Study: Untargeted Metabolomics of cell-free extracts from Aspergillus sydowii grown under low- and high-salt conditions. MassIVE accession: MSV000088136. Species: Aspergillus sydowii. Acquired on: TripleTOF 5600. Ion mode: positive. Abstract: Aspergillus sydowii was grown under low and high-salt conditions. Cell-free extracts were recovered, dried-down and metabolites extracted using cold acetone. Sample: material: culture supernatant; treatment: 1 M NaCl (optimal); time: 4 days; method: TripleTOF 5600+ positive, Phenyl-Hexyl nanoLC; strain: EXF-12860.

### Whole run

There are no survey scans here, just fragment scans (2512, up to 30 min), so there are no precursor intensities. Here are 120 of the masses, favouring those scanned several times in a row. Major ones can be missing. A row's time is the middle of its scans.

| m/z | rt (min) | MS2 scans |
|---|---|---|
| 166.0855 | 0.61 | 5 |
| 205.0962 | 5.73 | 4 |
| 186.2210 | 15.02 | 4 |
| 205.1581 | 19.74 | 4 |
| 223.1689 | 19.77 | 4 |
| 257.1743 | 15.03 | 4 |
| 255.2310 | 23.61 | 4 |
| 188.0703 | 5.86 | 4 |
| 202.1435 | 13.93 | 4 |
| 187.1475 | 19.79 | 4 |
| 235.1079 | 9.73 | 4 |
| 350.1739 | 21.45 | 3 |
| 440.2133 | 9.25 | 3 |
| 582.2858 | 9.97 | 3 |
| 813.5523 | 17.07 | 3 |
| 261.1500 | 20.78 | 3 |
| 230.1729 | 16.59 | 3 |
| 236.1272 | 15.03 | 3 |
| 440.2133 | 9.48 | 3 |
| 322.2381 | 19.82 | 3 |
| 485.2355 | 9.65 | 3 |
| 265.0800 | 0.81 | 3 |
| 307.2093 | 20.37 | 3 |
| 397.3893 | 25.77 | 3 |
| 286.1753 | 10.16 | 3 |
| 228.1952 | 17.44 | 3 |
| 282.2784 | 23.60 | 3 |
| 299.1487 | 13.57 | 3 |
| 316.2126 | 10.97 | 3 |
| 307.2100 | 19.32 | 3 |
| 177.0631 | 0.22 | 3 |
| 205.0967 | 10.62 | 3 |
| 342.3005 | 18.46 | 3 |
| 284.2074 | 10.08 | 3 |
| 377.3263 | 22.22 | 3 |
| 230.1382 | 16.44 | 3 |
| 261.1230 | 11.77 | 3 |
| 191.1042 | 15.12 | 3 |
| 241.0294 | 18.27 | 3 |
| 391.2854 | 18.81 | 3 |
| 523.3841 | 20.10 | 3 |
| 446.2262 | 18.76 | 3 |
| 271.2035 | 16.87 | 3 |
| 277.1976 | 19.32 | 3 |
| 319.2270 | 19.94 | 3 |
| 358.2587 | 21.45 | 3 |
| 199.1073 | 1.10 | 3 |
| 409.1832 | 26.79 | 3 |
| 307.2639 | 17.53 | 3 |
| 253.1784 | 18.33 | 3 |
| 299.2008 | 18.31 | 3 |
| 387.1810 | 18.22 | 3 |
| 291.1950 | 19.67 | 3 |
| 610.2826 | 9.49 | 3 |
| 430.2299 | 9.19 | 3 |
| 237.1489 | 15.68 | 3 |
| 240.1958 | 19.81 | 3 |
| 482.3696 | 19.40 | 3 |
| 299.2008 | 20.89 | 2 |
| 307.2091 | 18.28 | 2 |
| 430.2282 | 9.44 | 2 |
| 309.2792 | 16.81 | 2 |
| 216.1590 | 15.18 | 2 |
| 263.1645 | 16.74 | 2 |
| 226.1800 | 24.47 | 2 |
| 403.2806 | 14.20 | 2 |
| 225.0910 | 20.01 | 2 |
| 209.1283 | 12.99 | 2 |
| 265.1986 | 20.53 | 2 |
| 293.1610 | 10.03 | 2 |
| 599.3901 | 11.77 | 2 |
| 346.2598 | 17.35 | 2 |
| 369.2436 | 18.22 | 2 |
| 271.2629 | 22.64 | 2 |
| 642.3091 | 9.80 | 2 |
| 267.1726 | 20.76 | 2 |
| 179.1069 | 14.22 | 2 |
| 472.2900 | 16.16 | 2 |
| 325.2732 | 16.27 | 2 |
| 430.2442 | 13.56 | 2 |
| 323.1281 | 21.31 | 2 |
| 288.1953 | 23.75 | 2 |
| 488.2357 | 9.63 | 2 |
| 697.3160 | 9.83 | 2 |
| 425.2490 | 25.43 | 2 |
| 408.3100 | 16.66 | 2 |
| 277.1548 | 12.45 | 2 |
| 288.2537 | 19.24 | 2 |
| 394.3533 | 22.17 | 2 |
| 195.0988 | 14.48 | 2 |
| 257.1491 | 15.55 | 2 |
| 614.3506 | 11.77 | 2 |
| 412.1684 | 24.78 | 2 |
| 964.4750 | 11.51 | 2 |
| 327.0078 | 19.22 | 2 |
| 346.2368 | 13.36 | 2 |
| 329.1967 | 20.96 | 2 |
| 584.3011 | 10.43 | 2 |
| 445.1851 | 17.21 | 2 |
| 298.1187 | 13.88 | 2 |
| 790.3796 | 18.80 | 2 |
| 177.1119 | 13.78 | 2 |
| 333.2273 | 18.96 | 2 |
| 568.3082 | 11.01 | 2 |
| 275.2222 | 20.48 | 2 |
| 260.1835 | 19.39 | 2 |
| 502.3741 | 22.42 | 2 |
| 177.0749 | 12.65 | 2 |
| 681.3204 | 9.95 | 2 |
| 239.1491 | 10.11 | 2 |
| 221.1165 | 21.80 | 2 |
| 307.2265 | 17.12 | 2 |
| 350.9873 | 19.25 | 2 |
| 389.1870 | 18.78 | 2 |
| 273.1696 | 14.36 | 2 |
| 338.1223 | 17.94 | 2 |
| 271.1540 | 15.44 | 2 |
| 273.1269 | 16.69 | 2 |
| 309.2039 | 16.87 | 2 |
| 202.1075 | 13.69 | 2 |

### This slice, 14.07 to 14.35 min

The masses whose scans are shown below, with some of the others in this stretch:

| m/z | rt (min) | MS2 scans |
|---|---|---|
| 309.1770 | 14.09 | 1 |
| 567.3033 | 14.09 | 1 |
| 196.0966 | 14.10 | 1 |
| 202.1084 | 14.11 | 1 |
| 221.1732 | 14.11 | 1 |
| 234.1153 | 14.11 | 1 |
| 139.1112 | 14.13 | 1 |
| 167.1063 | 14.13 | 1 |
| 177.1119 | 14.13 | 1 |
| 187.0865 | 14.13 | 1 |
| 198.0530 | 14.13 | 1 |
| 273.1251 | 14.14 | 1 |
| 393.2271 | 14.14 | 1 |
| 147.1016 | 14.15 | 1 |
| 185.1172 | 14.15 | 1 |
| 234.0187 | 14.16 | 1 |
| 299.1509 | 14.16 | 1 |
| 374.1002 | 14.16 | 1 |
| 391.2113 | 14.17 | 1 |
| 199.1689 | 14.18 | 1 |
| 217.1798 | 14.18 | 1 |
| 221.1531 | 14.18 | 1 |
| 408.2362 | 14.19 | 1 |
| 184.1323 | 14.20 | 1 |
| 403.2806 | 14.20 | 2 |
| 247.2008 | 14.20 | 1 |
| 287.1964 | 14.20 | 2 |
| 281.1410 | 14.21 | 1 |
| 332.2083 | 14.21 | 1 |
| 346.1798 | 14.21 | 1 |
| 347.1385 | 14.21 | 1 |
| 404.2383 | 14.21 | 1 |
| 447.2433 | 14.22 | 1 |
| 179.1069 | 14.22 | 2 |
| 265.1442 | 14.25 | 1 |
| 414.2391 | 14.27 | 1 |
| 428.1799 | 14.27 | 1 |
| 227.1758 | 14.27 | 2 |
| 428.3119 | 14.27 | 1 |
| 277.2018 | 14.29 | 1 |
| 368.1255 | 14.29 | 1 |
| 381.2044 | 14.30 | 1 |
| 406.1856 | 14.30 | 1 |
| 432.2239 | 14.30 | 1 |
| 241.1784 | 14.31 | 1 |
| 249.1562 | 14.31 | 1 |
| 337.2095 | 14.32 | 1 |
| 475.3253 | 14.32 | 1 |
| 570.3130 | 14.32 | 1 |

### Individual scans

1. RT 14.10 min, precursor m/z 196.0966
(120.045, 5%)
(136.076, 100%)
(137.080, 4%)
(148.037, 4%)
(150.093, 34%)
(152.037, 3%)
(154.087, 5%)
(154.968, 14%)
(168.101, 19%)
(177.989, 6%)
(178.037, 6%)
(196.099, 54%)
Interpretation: Composition C10H14NO3+; not identified further.
Peaks:
  196.099 C10H14NO3+ precursor
  168.101 C9H14NO2+
  154.087 C8H12NO2+
  150.093 C9H12NO+
  136.076 C8H10NO+
  120.045 C7H6NO+

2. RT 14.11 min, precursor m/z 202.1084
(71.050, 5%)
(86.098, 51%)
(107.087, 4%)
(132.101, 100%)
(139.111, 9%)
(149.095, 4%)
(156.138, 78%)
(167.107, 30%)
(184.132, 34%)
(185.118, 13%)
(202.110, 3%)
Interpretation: Composition C9H16NO4+; not identified further. This scan alone may not settle the call.

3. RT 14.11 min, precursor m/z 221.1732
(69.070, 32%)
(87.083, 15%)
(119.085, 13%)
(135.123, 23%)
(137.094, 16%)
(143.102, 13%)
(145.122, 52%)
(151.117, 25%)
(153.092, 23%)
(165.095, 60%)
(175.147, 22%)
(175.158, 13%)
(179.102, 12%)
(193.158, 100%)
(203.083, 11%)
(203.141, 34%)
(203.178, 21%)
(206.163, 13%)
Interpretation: Not annotated.

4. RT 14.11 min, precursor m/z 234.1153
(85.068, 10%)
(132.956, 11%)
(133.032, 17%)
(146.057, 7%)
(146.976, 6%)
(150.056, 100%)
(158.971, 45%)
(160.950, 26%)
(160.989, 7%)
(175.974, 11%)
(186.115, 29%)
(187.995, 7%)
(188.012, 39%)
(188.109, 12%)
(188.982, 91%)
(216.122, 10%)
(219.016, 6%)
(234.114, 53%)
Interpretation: Probably not a sample metabolite as such: calcium adduct ion, CaC10H21NONa+.

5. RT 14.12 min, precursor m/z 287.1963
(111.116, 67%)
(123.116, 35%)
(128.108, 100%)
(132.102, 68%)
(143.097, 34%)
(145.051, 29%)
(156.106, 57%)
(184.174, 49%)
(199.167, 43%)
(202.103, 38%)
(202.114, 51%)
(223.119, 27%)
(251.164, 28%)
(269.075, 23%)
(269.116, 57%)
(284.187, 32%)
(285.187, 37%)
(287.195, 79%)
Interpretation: Fragments with one fitting formula: 128.108 C7H14NO+, 111.116 C8H15+.

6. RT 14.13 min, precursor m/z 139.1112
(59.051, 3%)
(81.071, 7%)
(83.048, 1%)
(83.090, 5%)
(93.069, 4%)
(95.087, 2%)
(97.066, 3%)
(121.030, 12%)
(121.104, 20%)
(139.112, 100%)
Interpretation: Ion C9H15O+, likely [M+H]+ of C9H14O; structure open.

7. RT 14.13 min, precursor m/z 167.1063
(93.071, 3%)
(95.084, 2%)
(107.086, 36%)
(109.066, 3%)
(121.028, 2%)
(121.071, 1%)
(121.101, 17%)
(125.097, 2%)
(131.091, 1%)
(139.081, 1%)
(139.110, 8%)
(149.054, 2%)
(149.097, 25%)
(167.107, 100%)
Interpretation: Composition C10H15O2+; not identified further.
Peaks:
  167.107 C10H15O2+ precursor
  149.097 C10H13O+
  139.110 C9H15O+
  125.097 C8H13O+
  121.101 C9H13+
  109.066 C7H9O+
  107.086 C8H11+
  93.071 C7H9+

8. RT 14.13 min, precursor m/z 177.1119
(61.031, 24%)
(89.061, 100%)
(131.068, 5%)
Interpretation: Composition C8H17O4+; not identified further.
Peaks:
  89.061 C4H9O2+

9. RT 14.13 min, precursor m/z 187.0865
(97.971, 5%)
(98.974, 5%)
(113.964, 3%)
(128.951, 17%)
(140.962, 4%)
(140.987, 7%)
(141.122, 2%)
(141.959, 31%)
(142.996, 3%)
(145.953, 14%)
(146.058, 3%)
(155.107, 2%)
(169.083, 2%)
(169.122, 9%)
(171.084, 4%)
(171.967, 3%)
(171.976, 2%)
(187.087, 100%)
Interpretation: No confident match or formula.

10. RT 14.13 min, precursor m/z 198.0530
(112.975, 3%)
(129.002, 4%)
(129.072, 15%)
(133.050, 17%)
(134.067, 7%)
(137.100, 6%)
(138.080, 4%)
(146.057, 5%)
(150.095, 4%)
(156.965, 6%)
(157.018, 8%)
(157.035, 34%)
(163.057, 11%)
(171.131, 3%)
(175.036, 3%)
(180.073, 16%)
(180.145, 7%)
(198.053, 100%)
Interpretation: Composition C10H9NNaO2+; not identified further. Another ion of the same compound would help confirm this.

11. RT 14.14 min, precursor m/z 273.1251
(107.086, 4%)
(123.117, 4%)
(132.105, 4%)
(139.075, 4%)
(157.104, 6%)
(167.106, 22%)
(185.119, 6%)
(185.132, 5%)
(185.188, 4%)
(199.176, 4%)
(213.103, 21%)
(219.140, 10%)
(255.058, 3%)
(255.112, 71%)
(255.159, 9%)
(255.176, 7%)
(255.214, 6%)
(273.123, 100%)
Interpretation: Mass differences fit C2H4O2 to 213.103. Fragments with one fitting formula: 123.117 C9H15+. Formula candidates: C15H17N2O3+ 0.27.

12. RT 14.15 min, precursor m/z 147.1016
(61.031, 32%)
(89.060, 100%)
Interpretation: Ion C7H15O3+, likely [M+H]+ of C7H14O3; structure open.
Ranked candidates for C7H14O3 [M+H]+:
  7% 2-ethoxy-2,4-dimethyl-1,3-dioxolane, CCOC1(C)OCC(C)O1
  7% 2-(ethoxymethyl)-4-methyl-1,3-dioxolane, CCOCC1OCC(C)O1
  5% 4-ethoxy-2,2-dimethyl-1,3-dioxolane, CCOC1COC(C)(C)O1
  81% other
Peaks:
  89.060 C4H9O2+

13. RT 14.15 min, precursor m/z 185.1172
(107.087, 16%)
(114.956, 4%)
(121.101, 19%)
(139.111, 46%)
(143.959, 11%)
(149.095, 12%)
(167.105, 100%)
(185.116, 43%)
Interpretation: Composition C10H17O3+; not identified further.
Peaks:
  185.116 C10H17O3+ precursor
  167.105 C10H15O2+
  149.095 C10H13O+
  139.111 C9H15O+
  121.101 C9H13+
  107.087 C8H11+

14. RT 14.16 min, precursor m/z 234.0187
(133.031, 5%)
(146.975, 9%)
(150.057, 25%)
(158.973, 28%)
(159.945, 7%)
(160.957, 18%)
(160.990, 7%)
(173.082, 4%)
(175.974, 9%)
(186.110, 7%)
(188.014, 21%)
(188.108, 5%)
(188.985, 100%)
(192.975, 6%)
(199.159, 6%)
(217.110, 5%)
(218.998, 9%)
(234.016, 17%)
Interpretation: Probably not a sample metabolite as such: calcium adduct ion, CaC8H11O4Na+.

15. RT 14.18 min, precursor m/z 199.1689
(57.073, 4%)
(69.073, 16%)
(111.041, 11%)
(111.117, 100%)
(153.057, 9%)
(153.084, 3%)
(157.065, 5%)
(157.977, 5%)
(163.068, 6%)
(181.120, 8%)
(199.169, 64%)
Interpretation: Ion C12H23O2+, likely [M+H]+ of C12H22O2; structure open. This scan alone may not settle the call.
Ranked candidates:
  11% 1-Octen-3-yl butyrate, C=CC(CCCCC)OC(=O)CCC as [M+H]+
  3% CC(C)C(=O)OCC(C)(C)C(O)C(C)C as [M+H-H2O]+
  86% other
Peaks:
  199.169 C12H23O2+ precursor
  111.117 C8H15+

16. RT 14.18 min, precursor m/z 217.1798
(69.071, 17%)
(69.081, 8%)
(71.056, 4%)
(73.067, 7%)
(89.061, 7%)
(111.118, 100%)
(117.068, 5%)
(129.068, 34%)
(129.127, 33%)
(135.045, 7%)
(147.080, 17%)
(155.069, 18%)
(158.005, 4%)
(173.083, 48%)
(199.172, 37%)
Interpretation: Ion C12H25O3+, likely [M+H]+ of C12H24O3; structure open.

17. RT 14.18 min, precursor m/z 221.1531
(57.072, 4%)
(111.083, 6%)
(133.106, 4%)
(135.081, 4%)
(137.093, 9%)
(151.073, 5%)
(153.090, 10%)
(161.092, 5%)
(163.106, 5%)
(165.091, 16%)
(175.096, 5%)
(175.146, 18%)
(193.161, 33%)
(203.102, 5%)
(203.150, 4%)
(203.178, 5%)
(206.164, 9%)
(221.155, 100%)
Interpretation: Composition C14H21O2+; not identified further. This scan alone may not settle the call.

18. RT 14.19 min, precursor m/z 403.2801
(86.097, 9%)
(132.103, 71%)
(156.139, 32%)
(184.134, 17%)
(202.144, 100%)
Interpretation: Composition C20H39N2O6+; not identified further.
Peaks:
  202.144 C10H20NO3+
  184.134 C10H18NO2+
  156.139 C9H18NO+
  132.103 C6H14NO2+
  86.097 C5H12N+

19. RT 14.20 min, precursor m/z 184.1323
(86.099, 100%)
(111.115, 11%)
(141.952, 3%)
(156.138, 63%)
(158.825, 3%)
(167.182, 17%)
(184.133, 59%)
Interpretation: Composition C10H18NO2+; not identified further. This scan alone may not settle the call.

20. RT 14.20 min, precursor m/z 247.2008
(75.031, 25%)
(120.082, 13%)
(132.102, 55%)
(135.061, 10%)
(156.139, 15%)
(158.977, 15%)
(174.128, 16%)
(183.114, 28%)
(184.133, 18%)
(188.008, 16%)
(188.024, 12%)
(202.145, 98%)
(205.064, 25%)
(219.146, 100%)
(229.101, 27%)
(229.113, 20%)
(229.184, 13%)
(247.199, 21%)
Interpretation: Mass differences fit C2H7N to 202.145, C3H9NO2 to 156.139.

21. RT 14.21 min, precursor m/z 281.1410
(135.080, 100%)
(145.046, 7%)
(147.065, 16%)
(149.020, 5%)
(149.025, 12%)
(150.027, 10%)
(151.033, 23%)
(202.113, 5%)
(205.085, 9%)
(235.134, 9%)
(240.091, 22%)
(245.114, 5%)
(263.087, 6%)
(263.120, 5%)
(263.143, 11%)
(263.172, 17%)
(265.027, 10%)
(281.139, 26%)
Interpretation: Tentative composition C15H21O5+. This scan alone may not settle the call.
Peaks:
  281.139 C15H21O5+ precursor
  235.134 C14H19O3+
  205.085 C12H13O3+
  149.025 C8H5O3+
  147.065 C6H11O4+
  135.080 C9H11O+

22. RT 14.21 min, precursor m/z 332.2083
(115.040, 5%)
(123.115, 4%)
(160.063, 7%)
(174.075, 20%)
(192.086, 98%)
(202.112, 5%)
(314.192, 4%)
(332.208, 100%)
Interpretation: Formula candidates: C16H30NO6+ 0.25.

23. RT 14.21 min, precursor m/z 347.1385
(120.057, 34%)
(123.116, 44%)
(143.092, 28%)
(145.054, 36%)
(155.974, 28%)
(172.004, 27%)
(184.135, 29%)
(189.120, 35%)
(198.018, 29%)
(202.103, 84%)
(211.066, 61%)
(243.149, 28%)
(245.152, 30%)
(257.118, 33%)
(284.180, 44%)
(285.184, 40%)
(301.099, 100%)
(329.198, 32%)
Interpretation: Mass differences fit C2H6O to 301.099. Formula candidates: C13H23N4O5S+ 0.17.

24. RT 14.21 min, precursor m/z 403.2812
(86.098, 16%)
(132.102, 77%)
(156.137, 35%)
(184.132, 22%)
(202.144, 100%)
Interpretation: Composition C20H39N2O6+; not identified further. Likely class: Carboxylic acids and derivatives.
Peaks:
  202.144 C10H20NO3+
  184.132 C10H18NO2+
  156.137 C9H18NO+
  132.102 C6H14NO2+
  86.098 C5H12N+

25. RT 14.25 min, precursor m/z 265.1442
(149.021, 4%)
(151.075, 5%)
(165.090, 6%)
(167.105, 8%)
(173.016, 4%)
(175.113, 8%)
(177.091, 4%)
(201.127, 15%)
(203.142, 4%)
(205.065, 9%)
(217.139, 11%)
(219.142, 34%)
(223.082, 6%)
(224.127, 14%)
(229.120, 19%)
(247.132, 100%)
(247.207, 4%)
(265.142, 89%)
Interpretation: Ion C15H21O4+, likely [M+H]+ of C15H20O4; structure open. Likely class: Prenol lipids.
Peaks:
  265.142 C15H21O4+ precursor
  247.132 C15H19O3+
  229.120 C15H17O2+
  203.142 C14H19O+
  201.127 C14H17O+
  175.113 C12H15O+
  167.105 C10H15O2+
  165.090 C10H13O2+
  151.075 C9H11O2+

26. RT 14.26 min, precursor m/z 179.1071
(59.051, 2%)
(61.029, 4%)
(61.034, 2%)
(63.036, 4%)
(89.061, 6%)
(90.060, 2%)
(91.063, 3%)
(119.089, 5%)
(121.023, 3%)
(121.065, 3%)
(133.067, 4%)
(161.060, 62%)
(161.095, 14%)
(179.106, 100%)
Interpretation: Ion C11H15O2+, likely [M+H]+ of C11H14O2; structure open.

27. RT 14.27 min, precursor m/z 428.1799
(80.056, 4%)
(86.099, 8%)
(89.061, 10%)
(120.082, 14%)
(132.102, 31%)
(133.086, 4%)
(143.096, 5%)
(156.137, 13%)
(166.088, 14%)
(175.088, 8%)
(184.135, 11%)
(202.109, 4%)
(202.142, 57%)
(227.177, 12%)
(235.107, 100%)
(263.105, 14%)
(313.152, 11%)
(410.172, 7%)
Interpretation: Likely Asp-Phe-Phe, NC(CC(=O)O)C(=O)NC(Cc1ccccc1)C(=O)NC(Cc1ccccc1)C(=O)O or a close isomer (C22H25N3O6, [M+H]+).
Peaks:
  410.172 C22H24N3O5+
  235.107 C12H15N2O3+
  202.109 C9H16NO4+
  184.135 C10H18NO2+
  175.088 C10H11N2O+
  166.088 C9H12NO2+
  156.137 C9H18NO+
  132.102 C6H14NO2+
  120.082 C8H10N+

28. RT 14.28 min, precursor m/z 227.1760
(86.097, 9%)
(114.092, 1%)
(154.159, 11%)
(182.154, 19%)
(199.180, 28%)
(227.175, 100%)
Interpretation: Ion C12H23N2O2+, likely [M+H]+ of C12H22N2O2; structure open. Likely class: Carboxylic acids and derivatives.
Ranked candidates for C12H22N2O2 [M+H]+:
  28% Cyclo(L-leucyl-leucyl), CC(C)CC1NC(=O)C(CC(C)C)NC1=O
  14% Cyclo-(Leu-Ile), CCC(C)C1N=C(O)C(CC(C)C)N=C1O
  7% cyclo(L-isoleucyl-isoleucyl), CCC(C)C1NC(=O)C(C(C)CC)NC1=O
  51% other
Peaks:
  227.175 C12H23N2O2+ precursor
  199.180 C11H23N2O+
  182.154 C11H20NO+
  154.159 C10H20N+
  86.097 C5H12N+

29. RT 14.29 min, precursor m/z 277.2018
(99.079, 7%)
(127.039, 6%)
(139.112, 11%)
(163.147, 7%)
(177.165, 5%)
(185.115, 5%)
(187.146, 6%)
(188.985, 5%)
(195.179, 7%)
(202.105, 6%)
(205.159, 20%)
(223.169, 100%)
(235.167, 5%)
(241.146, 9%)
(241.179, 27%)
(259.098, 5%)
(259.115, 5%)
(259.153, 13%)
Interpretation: Mass differences fit 3 H2O to 223.169. Formula candidates: C14H29O5+ 0.59. Top candidate: [M+H]+ of C14H28O5. Assuming C14H29O5+: fragment formulas: 241.179 C14H25O3+, 223.169 C14H23O2+, 205.159 C14H21O+, 177.165 C13H21+, 163.147 C12H19+, 139.112 C9H15O+, 127.039 C6H7O3+, 99.079 C6H11O+.

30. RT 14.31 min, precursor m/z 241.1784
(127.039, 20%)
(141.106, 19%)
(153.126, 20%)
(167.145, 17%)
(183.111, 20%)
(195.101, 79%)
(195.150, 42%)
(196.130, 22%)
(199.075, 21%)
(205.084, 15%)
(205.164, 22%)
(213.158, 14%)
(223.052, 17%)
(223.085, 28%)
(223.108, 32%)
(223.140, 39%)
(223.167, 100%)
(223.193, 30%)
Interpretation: Mass differences fit H2O to 223.167.

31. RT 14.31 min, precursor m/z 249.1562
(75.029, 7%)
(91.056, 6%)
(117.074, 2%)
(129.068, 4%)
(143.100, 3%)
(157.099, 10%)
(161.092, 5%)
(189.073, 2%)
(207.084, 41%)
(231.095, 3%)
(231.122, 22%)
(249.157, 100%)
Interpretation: Comes out with scan 28, and together they fit one molecule, C12H22N2O2, as [M+H]+ there and [M+Na]+ here. The ion is then C12H22N2NaO2+.

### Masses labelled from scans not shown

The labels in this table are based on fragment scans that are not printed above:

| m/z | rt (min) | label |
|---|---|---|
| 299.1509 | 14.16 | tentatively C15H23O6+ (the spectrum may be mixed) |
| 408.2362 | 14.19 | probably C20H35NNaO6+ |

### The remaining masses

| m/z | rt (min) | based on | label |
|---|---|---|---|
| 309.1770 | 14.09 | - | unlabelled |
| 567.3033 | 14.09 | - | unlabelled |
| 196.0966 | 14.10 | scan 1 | C10H14NO3+ |
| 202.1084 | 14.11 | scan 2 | probably C9H16NO4+ |
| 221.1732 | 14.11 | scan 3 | unlabelled |
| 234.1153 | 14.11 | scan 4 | probably a calcium adduct ion |
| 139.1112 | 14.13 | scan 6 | probably C9H14O [M+H]+ |
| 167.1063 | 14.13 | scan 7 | C10H15O2+ |
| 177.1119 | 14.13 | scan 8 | C8H17O4+ |
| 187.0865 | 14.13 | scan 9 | unlabelled |
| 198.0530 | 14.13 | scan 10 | probably C10H9NNaO2+ |
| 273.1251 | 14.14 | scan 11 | unlabelled |
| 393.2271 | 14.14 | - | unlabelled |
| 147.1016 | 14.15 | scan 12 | probably C7H14O3 [M+H]+ |
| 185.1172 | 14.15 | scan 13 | C10H17O3+ |
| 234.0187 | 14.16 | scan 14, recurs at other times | probably a calcium adduct ion (perhaps background, or a peak's tail) |
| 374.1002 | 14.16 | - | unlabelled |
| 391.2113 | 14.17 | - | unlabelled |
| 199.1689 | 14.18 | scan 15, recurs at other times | probably C12H22O2 [M+H]+ (perhaps background, or a peak's tail) |
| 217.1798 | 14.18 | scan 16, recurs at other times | probably C12H24O3 [M+H]+ (perhaps background, or a peak's tail) |
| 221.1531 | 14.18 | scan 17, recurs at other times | probably C14H21O2+ (perhaps background, or a peak's tail) |
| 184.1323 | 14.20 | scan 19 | probably C10H18NO2+ |
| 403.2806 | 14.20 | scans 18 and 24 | C20H39N2O6+ |
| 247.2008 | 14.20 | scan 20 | unlabelled |
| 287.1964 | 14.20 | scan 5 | unlabelled |
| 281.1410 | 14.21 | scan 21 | tentatively C15H21O5+ |
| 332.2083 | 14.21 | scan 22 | unlabelled |
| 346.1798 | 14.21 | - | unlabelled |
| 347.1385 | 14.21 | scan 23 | unlabelled |
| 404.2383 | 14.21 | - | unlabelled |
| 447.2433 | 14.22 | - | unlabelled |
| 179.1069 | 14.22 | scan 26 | probably C11H14O2 [M+H]+ |
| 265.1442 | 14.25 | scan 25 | probably C15H20O4 [M+H]+ |
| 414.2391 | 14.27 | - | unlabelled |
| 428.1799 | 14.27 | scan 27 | likely Asp-Phe-Phe or an isomer, C22H25N3O6 [M+H]+ |
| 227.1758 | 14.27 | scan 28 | probably C12H22N2O2 [M+H]+ |
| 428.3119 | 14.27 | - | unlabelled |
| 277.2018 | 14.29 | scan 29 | unlabelled |
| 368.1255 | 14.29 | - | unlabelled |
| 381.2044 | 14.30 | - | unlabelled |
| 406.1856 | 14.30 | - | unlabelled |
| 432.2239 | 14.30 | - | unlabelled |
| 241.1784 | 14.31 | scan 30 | unlabelled |
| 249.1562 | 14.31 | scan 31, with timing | probably [M+Na]+ of the molecule that gives 227.1758 (C12H22N2O2) |
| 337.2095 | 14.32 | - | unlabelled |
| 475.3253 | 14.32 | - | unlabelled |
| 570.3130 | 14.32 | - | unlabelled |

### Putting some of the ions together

- At 14.27 min, 2 masses probably come from one molecule, C12H22N2O2: 227.1758 [M+H]+ and 249.1562 [M+Na]+.